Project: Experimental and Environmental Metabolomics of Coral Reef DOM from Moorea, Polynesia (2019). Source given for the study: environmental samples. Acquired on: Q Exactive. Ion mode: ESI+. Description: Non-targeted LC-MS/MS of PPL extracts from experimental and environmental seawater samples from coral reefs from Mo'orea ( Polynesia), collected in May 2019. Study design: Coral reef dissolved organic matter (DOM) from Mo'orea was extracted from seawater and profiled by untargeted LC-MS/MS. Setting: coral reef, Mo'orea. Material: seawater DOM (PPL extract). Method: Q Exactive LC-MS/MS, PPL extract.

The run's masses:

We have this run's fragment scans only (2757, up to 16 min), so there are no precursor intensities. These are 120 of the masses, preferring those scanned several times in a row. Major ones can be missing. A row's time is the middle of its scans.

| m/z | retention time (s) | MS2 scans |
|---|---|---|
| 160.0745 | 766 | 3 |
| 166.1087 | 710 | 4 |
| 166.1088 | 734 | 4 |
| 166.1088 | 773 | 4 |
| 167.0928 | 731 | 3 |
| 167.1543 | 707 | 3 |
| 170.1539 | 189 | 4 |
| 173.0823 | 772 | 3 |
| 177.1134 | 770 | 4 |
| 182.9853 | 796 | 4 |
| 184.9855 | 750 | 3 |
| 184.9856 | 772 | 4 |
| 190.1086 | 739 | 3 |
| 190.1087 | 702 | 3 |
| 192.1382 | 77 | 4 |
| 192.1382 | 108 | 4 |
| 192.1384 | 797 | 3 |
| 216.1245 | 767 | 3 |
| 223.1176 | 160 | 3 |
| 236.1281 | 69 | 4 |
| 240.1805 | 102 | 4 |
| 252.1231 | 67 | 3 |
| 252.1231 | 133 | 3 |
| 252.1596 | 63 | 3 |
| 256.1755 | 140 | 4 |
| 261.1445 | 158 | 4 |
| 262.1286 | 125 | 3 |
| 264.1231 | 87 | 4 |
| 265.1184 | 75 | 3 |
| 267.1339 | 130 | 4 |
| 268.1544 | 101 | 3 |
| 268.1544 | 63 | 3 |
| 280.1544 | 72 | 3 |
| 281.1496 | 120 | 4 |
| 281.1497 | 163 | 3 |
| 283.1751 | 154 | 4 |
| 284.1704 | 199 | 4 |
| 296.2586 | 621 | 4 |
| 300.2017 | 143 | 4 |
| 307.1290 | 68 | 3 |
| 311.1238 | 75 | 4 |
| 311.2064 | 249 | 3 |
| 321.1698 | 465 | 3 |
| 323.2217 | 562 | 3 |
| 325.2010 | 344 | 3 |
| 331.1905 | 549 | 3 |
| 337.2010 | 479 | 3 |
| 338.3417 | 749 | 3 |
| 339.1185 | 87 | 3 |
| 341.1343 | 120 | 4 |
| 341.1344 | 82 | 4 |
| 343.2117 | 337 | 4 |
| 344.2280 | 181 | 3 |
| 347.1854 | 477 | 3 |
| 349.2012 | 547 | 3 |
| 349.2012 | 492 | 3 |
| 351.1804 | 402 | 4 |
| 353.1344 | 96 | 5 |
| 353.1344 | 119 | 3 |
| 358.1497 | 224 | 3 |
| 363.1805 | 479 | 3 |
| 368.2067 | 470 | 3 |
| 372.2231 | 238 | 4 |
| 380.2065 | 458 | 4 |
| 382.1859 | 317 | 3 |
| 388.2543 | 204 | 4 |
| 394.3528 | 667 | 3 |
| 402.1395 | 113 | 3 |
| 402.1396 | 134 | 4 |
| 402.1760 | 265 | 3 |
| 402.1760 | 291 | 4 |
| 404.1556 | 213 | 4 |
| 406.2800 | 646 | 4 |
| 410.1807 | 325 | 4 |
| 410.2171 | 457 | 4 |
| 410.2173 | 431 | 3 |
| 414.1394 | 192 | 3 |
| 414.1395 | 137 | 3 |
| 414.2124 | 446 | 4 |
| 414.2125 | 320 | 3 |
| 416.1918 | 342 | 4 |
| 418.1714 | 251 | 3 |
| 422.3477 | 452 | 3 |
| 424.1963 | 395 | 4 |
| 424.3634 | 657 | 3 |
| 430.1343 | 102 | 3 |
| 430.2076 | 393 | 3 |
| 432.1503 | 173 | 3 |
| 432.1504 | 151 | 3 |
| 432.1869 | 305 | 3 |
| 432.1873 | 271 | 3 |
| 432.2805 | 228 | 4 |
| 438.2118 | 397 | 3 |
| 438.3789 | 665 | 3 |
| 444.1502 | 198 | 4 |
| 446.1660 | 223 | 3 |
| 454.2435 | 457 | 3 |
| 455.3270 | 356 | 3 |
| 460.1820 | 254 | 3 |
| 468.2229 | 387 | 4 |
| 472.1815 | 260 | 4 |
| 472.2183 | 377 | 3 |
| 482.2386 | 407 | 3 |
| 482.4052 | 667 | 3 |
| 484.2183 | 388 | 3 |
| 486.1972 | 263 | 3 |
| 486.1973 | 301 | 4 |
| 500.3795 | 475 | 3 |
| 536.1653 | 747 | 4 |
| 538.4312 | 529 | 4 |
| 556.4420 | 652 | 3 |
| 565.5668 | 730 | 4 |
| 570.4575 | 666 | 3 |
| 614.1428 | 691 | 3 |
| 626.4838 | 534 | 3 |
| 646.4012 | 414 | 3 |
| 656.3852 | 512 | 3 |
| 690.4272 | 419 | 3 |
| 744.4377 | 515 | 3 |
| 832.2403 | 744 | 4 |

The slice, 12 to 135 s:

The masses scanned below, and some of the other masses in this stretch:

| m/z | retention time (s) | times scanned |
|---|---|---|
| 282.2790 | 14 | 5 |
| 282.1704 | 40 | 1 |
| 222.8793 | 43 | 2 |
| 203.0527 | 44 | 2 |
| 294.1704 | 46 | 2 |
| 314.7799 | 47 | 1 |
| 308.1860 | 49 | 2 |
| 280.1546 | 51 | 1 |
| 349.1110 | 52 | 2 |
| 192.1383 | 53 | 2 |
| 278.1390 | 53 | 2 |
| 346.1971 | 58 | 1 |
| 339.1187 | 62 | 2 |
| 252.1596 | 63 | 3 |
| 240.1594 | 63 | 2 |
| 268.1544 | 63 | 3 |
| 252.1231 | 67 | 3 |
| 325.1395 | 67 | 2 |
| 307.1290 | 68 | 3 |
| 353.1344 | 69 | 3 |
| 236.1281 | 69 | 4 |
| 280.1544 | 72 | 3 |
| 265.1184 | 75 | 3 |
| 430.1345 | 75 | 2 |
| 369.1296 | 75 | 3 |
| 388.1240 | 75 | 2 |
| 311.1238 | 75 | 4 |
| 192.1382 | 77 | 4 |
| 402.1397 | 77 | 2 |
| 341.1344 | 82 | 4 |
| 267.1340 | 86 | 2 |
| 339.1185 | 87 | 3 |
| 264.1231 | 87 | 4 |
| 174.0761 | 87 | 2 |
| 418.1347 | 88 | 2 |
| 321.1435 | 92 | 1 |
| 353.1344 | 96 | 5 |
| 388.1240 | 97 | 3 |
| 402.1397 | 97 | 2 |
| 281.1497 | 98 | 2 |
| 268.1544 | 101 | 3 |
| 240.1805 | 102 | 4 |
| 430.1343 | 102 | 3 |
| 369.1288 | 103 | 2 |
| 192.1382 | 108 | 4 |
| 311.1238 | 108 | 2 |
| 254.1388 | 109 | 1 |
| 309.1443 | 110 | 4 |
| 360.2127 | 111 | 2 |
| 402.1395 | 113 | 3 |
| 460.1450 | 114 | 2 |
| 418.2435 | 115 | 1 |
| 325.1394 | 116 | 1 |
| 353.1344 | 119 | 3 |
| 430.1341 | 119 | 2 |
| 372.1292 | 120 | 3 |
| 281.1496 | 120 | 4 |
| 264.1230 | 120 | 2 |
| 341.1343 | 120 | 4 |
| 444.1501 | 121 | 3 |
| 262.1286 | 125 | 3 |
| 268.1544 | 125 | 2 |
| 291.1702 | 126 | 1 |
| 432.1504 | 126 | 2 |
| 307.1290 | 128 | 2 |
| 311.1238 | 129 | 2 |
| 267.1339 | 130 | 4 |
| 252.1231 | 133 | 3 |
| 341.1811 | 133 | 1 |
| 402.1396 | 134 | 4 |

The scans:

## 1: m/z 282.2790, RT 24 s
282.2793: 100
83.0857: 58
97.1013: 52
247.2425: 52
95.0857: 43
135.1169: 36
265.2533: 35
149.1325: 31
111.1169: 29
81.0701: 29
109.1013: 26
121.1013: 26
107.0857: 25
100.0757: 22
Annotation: A weak lead: FA 18:1 amide, C18H35NO, [M+H]+. Estimated probability 0.64.
Peaks: 282.2793 C18H36NO+ precursor; 265.2533 C18H33O+; 247.2425 C18H31+; 149.1325 C11H17+; 135.1169 C10H15+; 121.1013 C9H13+; 111.1169 C8H15+; 109.1013 C8H13+; 107.0857 C8H11+; 100.0757 C5H10NO+; 97.1013 C7H13+; 95.0857 C7H11+; 83.0857 C6H11+; 81.0701 C6H9+

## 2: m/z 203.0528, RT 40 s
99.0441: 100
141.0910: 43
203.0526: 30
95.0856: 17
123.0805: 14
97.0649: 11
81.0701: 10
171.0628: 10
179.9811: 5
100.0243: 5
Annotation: Ion formula probably C6H12NaO6+. A better scan would help confirm this. Estimated probability 0.74.
Peaks: 203.0526 C6H12NaO6+ precursor; 99.0441 C5H7O2+

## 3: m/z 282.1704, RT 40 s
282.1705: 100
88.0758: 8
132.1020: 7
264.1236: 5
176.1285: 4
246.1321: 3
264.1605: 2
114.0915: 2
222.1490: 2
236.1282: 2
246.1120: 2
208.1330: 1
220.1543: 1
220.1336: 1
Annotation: Ion formula probably C15H24NO4+. Estimated probability 0.56.
Peaks: 282.1705 C15H24NO4+ precursor; 264.1605 C15H22NO3+; 236.1282 C13H18NO3+; 222.1490 C13H20NO2+; 220.1336 C13H18NO2+; 208.1330 C12H18NO2+; 176.1285 C8H18NO3+; 132.1020 C6H14NO2+; 114.0915 C6H12NO+; 88.0758 C4H10NO+

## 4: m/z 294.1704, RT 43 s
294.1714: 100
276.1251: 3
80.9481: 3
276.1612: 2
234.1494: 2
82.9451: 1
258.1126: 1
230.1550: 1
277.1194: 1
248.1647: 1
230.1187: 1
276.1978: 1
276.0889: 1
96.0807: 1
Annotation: Composition C16H24NO4+; not identified further. A better scan would help confirm this.

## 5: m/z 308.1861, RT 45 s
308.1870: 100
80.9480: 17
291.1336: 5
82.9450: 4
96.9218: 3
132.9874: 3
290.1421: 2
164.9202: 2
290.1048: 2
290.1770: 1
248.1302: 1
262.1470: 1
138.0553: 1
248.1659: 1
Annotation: Composition C17H26NO4+; not identified further. A better scan would help confirm this.

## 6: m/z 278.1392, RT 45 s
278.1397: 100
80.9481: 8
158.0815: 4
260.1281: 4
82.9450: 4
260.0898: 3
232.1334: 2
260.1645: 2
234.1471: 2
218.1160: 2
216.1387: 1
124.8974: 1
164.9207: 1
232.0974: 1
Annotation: Composition C15H20NO4+; not identified further. A better scan would help confirm this.

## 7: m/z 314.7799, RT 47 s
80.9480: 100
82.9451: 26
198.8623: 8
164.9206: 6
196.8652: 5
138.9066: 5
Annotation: Likely inorganic or metal-containing ion. Estimated probability 0.80.

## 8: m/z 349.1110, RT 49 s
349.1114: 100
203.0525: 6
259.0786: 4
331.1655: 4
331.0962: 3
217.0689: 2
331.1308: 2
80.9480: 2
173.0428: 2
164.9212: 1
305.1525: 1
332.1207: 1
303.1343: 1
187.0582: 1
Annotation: Likely formula C12H22O10 ([M+Na]+, ion C12H22NaO10+).

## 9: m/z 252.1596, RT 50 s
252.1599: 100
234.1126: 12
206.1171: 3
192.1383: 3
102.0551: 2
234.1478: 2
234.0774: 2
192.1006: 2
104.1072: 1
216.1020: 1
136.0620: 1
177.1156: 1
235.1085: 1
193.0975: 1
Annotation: Ion formula probably C14H22NO3+. A better scan would help confirm this.

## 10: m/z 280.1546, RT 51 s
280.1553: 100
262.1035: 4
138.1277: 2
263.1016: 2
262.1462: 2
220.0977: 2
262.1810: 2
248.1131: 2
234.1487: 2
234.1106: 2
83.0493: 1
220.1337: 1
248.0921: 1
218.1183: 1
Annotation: Ion formula probably C15H22NO4+. Estimated probability 0.82.
Peaks: 280.1553 C15H22NO4+ precursor; 234.1487 C14H20NO2+; 220.1337 C13H18NO2+; 220.0977 C12H14NO3+; 218.1183 C13H16NO2+; 138.1277 C9H16N+; 83.0493 C5H7O+

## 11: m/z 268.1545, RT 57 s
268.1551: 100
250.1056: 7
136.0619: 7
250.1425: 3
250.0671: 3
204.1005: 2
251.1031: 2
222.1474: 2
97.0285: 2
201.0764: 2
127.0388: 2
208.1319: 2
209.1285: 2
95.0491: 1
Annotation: Composition C14H22NO4+; not identified further. A better scan would help confirm this.

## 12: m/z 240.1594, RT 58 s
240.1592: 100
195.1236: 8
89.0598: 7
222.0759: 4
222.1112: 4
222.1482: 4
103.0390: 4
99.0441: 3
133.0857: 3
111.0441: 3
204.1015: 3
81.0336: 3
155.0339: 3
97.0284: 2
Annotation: Likely formula C13H21NO3 ([M+H]+, ion C13H22NO3+). A better scan would help confirm this. Estimated probability 0.73.
Peaks: 240.1592 C13H22NO3+ precursor; 222.1482 C13H20NO2+; 111.0441 C6H7O2+; 103.0390 C4H7O3+; 99.0441 C5H7O2+; 97.0284 C5H5O2+; 81.0336 C5H5O+

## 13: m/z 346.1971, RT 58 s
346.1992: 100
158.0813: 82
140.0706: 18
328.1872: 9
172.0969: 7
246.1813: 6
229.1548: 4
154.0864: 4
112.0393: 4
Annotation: Likely formula C15H27N3O6 ([M+H]+, ion C15H28N3O6+). Estimated probability 0.99. Class: Carboxylic acids and derivatives.
Peaks: 346.1992 C15H28N3O6+ precursor; 328.1872 C15H26N3O5+; 246.1813 C11H24N3O3+; 229.1548 C11H21N2O3+; 172.0969 C8H14NO3+; 158.0813 C7H12NO3+; 154.0864 C8H12NO2+; 140.0706 C7H10NO2+; 112.0393 C5H6NO2+
Candidates for C15H27N3O6 [M+H]+, with the chance of each: 22% O=C(O)CCC(=O)NCCCCNCCCNC(=O)CCC(=O)O (in silico); 78% other

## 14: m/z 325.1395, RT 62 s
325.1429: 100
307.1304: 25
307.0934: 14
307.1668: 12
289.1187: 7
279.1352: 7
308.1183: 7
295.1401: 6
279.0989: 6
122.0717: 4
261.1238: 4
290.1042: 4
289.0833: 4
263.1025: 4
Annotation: Mass differences fit 2 H2O to 289.1187, CH2O2 to 279.1352, C2H6O to 279.0989, CH2O2 + H2O to 261.1238. Small ions: 122.0717 C6H8N3+. No confident formula. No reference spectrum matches.

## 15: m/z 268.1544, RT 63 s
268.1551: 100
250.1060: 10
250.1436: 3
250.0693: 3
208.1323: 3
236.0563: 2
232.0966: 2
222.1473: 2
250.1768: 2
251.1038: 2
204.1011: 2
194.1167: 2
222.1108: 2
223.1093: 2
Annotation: Composition C14H22NO4+; not identified further. A better scan would help confirm this.

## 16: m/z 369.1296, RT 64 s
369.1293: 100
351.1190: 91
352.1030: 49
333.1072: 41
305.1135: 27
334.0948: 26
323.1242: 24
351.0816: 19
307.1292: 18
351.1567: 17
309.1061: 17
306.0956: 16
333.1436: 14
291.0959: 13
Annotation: Ion formula probably C16H21N2O8+. A better scan would help confirm this. Estimated probability 0.89.
Peaks: 369.1293 C16H21N2O8+ precursor; 352.1030 C16H18NO8+; 351.1190 C16H19N2O7+; 333.1072 C16H17N2O6+; 323.1242 C15H19N2O6+; 307.1292 C15H19N2O5+; 305.1135 C15H17N2O5+; 291.0959 C11H17NO8+•

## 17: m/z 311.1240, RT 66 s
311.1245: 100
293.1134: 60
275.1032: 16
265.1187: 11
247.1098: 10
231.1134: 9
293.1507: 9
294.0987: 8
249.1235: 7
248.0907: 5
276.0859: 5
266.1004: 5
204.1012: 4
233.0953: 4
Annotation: Likely formula C14H18N2O6 ([M+H]+, ion C14H19N2O6+). Estimated probability 0.88.
Peaks: 311.1245 C14H19N2O6+ precursor; 293.1134 C14H17N2O5+; 276.0859 C14H14NO5+; 275.1032 C14H15N2O4+; 265.1187 C13H17N2O4+; 249.1235 C13H17N2O3+; 231.1134 C13H15N2O2+; 204.1012 C12H14NO2+

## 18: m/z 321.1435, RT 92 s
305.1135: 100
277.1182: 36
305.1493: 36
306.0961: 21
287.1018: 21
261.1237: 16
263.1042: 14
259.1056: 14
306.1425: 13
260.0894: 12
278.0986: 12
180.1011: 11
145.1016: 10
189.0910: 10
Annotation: Small ions: 145.1016 C11H13+. No confident formula. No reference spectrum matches.

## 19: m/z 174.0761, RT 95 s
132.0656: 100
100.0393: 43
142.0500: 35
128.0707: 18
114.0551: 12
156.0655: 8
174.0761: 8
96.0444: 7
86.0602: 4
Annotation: Likely formula C7H11NO4 ([M+H]+, ion C7H12NO4+). Estimated probability 0.90.
Peaks: 174.0761 C7H12NO4+ precursor; 156.0655 C7H10NO3+; 142.0500 C6H8NO3+; 132.0656 C5H10NO3+; 128.0707 C6H10NO2+; 114.0551 C5H8NO2+; 100.0393 C4H6NO2+; 96.0444 C5H6NO+; 86.0602 C4H8NO+

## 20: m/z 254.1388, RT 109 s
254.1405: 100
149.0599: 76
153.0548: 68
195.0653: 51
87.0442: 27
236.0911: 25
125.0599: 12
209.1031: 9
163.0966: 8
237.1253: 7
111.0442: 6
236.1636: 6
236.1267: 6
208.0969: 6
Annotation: Mass differences fit C3H9N to 195.0653. Ranked ion formulas (unconfirmed): C13H20NO4+, score 0.90. If right, neutral C13H19NO4, [M+H]+. Under C13H20NO4+: fragment formulas: 208.0969 C11H14NO3+, 195.0653 C10H11O4+, 163.0966 C7H15O4+, 153.0548 C8H9O3+, 149.0599 C9H9O2+, 125.0599 C7H9O2+, 111.0442 C6H7O2+, 87.0442 C4H7O2+. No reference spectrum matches.

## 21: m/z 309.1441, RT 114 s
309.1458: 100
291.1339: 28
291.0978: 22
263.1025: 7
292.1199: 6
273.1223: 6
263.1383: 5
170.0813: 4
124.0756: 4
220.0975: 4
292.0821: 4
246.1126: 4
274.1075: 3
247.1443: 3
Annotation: Composition C15H21N2O5+; not identified further. Estimated probability 0.99.
Peaks: 309.1458 C15H21N2O5+ precursor; 291.1339 C15H19N2O4+; 274.1075 C15H16NO4+; 263.1383 C14H19N2O3+; 263.1025 C13H15N2O4+; 247.1443 C14H19N2O2+; 246.1126 C14H16NO3+; 220.0975 C12H14NO3+; 170.0813 C8H12NO3+; 124.0756 C7H10NO+

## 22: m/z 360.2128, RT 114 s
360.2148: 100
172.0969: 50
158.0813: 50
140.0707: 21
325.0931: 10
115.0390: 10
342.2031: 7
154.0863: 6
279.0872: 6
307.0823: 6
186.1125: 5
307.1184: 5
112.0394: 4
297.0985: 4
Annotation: Composition C16H30N3O6+; not identified further. Estimated probability 0.98. Class: Carboxylic acids and derivatives.
Peaks: 360.2148 C16H30N3O6+ precursor; 342.2031 C16H28N3O5+; 186.1125 C9H16NO3+; 172.0969 C8H14NO3+; 158.0813 C7H12NO3+; 154.0863 C8H12NO2+; 140.0707 C7H10NO2+; 115.0390 C5H7O3+; 112.0394 C5H6NO2+

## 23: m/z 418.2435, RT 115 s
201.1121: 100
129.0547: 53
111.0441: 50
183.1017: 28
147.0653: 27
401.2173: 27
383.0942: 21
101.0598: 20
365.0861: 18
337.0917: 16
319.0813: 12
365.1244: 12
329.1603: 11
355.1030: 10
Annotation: Composition C20H36NO8+; not identified further. Estimated probability 1.00.
Peaks: 401.2173 C20H33O8+; 329.1603 C16H25O7+; 201.1121 C10H17O4+; 183.1017 C10H15O3+; 147.0653 C6H11O4+; 129.0547 C6H9O3+; 111.0441 C6H7O2+; 101.0598 C5H9O2+

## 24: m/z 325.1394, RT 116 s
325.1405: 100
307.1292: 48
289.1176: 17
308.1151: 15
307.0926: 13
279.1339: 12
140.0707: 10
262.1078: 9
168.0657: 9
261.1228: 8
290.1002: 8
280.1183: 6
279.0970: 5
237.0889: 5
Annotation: Composition C15H21N2O6+; not identified further. Estimated probability 0.99.
Peaks: 325.1405 C15H21N2O6+ precursor; 307.1292 C15H19N2O5+; 289.1176 C15H17N2O4+; 280.1183 C14H18NO5+; 279.1339 C14H19N2O4+; 279.0970 C13H15N2O5+; 262.1078 C14H16NO4+; 261.1228 C14H17N2O3+; 168.0657 C8H10NO3+; 140.0707 C7H10NO2+

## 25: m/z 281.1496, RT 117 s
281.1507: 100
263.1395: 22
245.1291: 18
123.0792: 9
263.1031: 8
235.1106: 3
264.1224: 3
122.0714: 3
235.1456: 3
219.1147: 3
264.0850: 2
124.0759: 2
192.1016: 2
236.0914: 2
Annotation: Composition C14H21N2O4+; not identified further. Estimated probability 0.95.
Peaks: 281.1507 C14H21N2O4+ precursor; 264.1224 C14H18NO4+; 263.1395 C14H19N2O3+; 245.1291 C14H17N2O2+; 236.0914 C12H14NO4+; 192.1016 C11H14NO2+; 124.0759 C7H10NO+

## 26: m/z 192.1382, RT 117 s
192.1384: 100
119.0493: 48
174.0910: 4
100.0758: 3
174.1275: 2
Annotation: Composition C12H18NO+; not identified further. Estimated probability 1.00.
Peaks: 192.1384 C12H18NO+ precursor; 174.1275 C12H16N+; 119.0493 C8H7O+; 100.0758 C5H10NO+

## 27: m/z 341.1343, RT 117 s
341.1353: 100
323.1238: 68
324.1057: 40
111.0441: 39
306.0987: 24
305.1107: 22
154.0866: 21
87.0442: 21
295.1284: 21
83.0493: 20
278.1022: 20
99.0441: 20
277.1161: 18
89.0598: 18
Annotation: Composition C15H21N2O7+; not identified further. Estimated probability 0.98.
Peaks: 341.1353 C15H21N2O7+ precursor; 323.1238 C15H19N2O6+; 295.1284 C14H19N2O5+; 278.1022 C14H16NO5+; 154.0866 C8H12NO2+; 111.0441 C6H7O2+; 99.0441 C5H7O2+; 89.0598 C4H9O2+; 87.0442 C4H7O2+; 83.0493 C5H7O+

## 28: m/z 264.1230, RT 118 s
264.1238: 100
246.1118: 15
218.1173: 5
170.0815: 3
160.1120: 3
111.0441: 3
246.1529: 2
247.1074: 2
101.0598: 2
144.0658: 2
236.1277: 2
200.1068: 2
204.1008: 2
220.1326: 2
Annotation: Composition C14H18NO4+; not identified further. Estimated probability 1.00.
Peaks: 264.1238 C14H18NO4+ precursor; 246.1118 C14H16NO3+; 236.1277 C13H18NO3+; 220.1326 C13H18NO2+; 218.1173 C13H16NO2+; 200.1068 C13H14NO+; 170.0815 C8H12NO3+; 160.1120 C11H14N+; 144.0658 C6H10NO3+; 111.0441 C6H7O2+; 101.0598 C5H9O2+

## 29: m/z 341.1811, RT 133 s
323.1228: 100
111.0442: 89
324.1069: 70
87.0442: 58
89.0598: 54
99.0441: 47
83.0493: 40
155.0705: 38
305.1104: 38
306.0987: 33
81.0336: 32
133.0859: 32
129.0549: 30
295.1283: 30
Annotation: Small ions: 133.0859 C6H13O3+, 129.0549 C6H9O3+, 111.0442 C6H7O2+, 99.0441 C5H7O2+, 89.0598 C4H9O2+, 87.0442 C4H7O2+, 83.0493 C5H7O+, 81.0336 C5H5O+. Commonly read as 133.0859 (polyethylene glycol unit), 89.0598 (polyethylene glycol unit), though other structures fit. No confident formula. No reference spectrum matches.

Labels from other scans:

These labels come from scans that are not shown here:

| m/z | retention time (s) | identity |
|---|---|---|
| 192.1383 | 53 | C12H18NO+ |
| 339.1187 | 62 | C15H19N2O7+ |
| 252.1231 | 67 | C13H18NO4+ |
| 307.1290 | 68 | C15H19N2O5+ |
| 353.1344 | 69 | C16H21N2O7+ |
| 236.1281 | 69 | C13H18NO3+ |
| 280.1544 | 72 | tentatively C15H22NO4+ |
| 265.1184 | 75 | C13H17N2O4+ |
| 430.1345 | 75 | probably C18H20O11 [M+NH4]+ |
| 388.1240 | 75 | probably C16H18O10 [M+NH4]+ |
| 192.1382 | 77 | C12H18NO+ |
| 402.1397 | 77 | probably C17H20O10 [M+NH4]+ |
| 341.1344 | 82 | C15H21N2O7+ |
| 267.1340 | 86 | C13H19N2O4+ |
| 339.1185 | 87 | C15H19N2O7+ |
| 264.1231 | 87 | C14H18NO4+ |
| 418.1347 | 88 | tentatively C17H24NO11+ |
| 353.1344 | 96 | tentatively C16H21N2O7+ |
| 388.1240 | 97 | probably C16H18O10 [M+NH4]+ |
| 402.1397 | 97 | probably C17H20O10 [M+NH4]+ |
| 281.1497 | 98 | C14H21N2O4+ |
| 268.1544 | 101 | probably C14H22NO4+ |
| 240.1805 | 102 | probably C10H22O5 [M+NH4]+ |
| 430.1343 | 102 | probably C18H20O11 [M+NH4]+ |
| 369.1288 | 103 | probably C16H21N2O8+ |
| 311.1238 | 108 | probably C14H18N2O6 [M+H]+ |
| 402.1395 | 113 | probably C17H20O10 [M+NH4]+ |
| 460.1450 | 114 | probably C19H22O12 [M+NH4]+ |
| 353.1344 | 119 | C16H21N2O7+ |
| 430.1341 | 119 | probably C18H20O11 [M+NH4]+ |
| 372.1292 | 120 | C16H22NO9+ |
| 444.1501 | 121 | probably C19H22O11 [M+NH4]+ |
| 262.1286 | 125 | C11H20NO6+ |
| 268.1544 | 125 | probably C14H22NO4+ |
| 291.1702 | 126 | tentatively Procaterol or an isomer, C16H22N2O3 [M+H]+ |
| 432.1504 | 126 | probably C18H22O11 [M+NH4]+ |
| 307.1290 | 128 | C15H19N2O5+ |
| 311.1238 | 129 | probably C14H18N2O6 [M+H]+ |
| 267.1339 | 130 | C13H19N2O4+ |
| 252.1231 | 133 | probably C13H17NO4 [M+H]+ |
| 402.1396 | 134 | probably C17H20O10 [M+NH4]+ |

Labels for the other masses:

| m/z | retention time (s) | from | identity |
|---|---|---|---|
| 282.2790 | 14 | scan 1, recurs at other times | tentatively FA 18:1 amide, C18H35NO [M+H]+, usually a lab contaminant (perhaps background, or a peak's tail) |
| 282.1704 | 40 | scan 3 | tentatively C15H24NO4+ |
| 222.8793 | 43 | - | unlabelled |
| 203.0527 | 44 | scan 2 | tentatively C6H12NaO6+ |
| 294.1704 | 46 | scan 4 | probably C16H24NO4+ |
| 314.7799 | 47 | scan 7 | probably an inorganic or metal-containing ion |
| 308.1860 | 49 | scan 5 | probably C17H26NO4+ |
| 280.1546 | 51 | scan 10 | tentatively C15H22NO4+ |
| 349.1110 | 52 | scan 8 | probably C12H22O10 [M+Na]+ |
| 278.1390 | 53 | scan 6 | probably C15H20NO4+ |
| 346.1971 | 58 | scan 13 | probably C15H27N3O6 [M+H]+ |
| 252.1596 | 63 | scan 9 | tentatively C14H22NO3+ |
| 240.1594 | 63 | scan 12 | probably C13H21NO3 [M+H]+ |
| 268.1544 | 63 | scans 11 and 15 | probably C14H22NO4+ |
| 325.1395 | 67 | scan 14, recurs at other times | unlabelled (perhaps background, or a peak's tail) |
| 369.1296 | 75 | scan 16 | tentatively C16H21N2O8+ |
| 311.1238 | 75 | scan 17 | probably C14H18N2O6 [M+H]+ |
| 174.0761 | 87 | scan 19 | probably C7H11NO4 [M+H]+ |
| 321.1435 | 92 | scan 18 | unlabelled |
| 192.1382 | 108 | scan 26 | C12H18NO+ |
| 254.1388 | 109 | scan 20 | unlabelled |
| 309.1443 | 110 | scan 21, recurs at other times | C15H21N2O5+ (perhaps background, or a peak's tail) |
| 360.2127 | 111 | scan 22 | C16H30N3O6+ |
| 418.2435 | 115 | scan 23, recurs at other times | C20H36NO8+ (perhaps background, or a peak's tail) |
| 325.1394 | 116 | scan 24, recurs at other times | C15H21N2O6+ (perhaps background, or a peak's tail) |
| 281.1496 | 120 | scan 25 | C14H21N2O4+ |
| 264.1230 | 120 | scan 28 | C14H18NO4+ |
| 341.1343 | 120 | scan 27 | C15H21N2O7+ |
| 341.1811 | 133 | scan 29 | unlabelled |